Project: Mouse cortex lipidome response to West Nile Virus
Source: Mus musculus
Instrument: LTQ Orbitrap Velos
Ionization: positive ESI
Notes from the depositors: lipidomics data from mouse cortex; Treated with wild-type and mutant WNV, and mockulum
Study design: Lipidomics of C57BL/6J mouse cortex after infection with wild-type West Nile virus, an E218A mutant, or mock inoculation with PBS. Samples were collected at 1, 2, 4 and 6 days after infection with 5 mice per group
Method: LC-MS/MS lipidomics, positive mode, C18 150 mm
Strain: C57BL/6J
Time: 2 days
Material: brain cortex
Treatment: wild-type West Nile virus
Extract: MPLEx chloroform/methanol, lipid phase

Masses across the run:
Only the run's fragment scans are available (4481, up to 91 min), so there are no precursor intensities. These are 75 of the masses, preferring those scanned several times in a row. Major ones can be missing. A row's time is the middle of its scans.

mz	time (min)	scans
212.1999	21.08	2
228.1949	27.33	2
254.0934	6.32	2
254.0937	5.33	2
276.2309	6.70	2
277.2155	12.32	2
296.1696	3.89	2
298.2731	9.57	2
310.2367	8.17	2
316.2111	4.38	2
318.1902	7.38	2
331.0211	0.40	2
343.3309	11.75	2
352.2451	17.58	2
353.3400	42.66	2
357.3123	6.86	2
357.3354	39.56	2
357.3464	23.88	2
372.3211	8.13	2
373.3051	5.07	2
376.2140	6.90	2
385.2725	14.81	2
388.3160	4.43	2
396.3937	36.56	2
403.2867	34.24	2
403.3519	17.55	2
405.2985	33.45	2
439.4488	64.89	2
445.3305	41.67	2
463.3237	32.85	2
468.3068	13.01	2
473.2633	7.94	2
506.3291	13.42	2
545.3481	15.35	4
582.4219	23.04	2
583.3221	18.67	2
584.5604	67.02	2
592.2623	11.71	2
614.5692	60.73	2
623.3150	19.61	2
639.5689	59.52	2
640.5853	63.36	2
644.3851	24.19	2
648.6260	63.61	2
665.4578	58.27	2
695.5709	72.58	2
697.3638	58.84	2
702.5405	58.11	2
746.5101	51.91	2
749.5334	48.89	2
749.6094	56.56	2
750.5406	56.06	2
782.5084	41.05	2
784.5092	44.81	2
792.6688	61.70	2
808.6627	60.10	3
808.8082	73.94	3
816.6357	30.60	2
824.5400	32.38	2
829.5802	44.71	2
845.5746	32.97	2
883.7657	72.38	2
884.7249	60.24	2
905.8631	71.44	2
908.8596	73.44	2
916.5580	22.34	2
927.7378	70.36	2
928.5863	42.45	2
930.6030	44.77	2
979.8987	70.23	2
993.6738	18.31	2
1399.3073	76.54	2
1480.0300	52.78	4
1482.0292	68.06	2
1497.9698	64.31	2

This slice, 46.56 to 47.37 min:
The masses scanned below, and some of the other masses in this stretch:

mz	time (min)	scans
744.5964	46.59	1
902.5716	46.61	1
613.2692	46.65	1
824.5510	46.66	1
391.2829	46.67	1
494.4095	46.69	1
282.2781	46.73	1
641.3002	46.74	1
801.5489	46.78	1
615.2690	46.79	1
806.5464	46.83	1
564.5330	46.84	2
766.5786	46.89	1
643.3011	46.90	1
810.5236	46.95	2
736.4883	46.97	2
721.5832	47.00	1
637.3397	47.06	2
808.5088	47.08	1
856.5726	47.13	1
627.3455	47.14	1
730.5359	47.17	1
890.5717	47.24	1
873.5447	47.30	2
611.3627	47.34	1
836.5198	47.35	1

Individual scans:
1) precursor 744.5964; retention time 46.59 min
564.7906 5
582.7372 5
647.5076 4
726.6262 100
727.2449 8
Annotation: Best ion formula, uncertain: C42H82NO9+. A better scan would help confirm this. Much of the strong signal is not assigned to this ion.

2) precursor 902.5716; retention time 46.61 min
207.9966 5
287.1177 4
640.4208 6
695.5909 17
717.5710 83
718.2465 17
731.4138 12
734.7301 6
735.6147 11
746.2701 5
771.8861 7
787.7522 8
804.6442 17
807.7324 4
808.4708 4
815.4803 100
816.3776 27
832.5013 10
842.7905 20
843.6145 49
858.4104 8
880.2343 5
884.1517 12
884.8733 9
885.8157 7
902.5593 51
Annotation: Best ion formula, uncertain: C47H85NO13P+. This ion alone may not settle the call.

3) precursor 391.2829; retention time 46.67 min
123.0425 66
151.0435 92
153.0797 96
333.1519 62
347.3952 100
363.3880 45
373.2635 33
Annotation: Best ion formula, uncertain: C24H39O4+. A better scan would help confirm this.

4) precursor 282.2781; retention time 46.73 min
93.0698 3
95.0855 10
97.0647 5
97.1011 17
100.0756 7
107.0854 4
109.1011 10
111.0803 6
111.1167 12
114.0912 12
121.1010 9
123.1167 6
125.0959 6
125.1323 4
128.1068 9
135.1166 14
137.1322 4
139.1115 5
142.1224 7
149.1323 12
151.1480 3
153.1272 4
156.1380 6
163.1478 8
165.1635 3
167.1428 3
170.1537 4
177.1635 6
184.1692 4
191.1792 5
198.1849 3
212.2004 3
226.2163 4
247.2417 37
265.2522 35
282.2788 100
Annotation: Tentatively the lipid FA 18:1 amide (C18H35NO, [M+H]+). Estimated probability 0.50.
Peaks:
- 282.2788: precursor
- 265.2522: C18H33O+
- 247.2417: C18H31+
- 226.2163: C14H28NO+
- 212.2004: C13H26NO+
- 198.1849: C12H24NO+
- 184.1692: C11H22NO+
- 170.1537: C10H20NO+
- 167.1428: C11H19O+
- 165.1635: C12H21+
- 156.1380: C9H18NO+
- 153.1272: C10H17O+
- 151.1480: C11H19+
- 149.1323: C11H17+
- 142.1224: C8H16NO+
- 139.1115: C9H15O+
- 137.1322: C10H17+
- 135.1166: C10H15+
- 128.1068: C7H14NO+
- 125.1323: C9H17+
- 125.0959: C8H13O+
- 123.1167: C9H15+
- 121.1010: C9H13+
- 114.0912: C6H12NO+
- 111.1167: C8H15+
- 111.0803: C7H11O+
- 109.1011: C8H13+
- 107.0854: C8H11+
- 100.0756: C5H10NO+
- 97.1011: C7H13+
- 97.0647: C6H9O+
- 95.0855: C7H11+
- 93.0698: C7H9+

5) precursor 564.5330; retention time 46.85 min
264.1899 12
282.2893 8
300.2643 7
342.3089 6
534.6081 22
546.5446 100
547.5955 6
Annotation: Best ion formula, uncertain: C36H70NO3+. A better scan would help confirm this. Much of the strong signal is not assigned to this ion.

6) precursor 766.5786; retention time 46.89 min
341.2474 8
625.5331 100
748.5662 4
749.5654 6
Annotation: Best ion formula, uncertain: C42H81NNaO9+. This ion alone may not settle the call.

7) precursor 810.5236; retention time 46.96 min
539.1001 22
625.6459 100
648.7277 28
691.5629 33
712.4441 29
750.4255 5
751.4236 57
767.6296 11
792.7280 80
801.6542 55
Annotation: Best ion formula, uncertain: C44H77NO10P+. Much of the strong signal is not assigned to this ion.

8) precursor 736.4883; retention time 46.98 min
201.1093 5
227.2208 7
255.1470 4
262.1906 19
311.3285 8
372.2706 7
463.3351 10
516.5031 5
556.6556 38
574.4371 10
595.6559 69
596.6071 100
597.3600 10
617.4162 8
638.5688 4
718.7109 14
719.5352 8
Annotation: Ion formula C41H71NO8P+; adduct and structure open. A better scan would help confirm this. Much of the strong signal is not assigned to this ion.

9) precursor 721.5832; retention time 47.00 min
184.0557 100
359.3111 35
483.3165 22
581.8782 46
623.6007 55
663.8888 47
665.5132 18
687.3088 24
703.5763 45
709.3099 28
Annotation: Best ion formula, uncertain: C39H82N2O7P+. A better scan would help confirm this.

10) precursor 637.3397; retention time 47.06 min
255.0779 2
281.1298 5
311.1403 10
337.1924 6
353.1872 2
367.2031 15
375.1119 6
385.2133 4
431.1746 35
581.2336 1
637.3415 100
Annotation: Tentative formulas, best first: C34H55O7P2+ 0.46. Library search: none.

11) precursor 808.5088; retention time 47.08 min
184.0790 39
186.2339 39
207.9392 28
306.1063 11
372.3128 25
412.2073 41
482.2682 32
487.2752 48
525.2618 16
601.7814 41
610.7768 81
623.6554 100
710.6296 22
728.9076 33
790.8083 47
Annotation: Ion formula C44H75NO10P+; adduct and structure open. A better scan would help confirm this.

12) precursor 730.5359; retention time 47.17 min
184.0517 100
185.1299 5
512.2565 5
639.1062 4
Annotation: Probably PC 32:2, C40H76NO8P, as [M+H]+. Estimated probability 0.71.

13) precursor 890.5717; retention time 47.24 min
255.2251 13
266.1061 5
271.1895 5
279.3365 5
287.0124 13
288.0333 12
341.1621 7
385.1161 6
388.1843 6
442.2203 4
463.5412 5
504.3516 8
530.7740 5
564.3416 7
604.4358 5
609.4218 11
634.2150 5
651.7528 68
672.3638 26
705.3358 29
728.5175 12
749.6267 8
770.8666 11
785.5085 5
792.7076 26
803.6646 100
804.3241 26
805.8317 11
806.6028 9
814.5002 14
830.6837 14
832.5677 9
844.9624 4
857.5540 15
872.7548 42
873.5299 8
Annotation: Best ion formula, uncertain: C46H85NO13P+. This ion alone may not settle the call. Much of the strong signal is not assigned to this ion.

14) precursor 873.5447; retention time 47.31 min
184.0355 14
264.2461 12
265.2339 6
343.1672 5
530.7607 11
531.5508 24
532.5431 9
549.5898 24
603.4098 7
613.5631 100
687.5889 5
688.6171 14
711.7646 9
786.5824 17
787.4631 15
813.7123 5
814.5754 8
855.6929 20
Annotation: Best ion formula, uncertain: C46H82O13P+. A better scan would help confirm this.

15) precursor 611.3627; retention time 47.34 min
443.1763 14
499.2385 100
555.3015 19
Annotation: Best ion formula, uncertain: C40H52O3P+. Estimated probability 0.66. Likely class: Benzene and substituted derivatives.
Peaks:
- 555.3015: C36H44O3P+
- 499.2385: C32H36O3P+
- 443.1763: C28H28O3P+
Structure candidates for C40H51O3P [M+H]+, most likely first:
- CC(C)(C)c1ccc(OP(Oc2ccc(-c3ccccc3)cc2)Oc2ccc(C(C)(C)C)cc2C(C)(C)C)c(C(C)(C)C)c1 (in silico) 10%
- not listed 90%

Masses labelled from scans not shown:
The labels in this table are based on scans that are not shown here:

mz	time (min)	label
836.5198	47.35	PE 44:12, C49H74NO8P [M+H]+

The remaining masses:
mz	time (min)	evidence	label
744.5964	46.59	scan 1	tentatively C42H82NO9+ (the spectrum may be mixed)
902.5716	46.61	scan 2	tentatively C47H85NO13P+
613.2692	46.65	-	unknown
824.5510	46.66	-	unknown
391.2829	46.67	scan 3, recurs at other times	tentatively C24H39O4+ (perhaps background, or a peak's tail)
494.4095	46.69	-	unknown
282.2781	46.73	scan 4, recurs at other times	tentatively FA 18:1 amide, C18H35NO [M+H]+, usually a lab contaminant (perhaps background, or a peak's tail)
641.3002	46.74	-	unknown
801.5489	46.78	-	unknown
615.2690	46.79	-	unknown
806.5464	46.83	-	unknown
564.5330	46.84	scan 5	tentatively C36H70NO3+ (the spectrum may be mixed)
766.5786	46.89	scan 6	tentatively C42H81NNaO9+
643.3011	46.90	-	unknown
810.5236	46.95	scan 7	tentatively C44H77NO10P+ (the spectrum may be mixed)
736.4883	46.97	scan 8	probably C41H71NO8P+ (the spectrum may be mixed)
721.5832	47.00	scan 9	tentatively C39H82N2O7P+
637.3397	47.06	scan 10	unknown
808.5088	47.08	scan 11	probably C44H75NO10P+
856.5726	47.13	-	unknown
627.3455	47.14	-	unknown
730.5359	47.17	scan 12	likely PC 32:2, C40H76NO8P [M+H]+
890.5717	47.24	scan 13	tentatively C46H85NO13P+ (the spectrum may be mixed)
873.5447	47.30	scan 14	tentatively C46H82O13P+
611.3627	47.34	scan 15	tentatively C40H52O3P+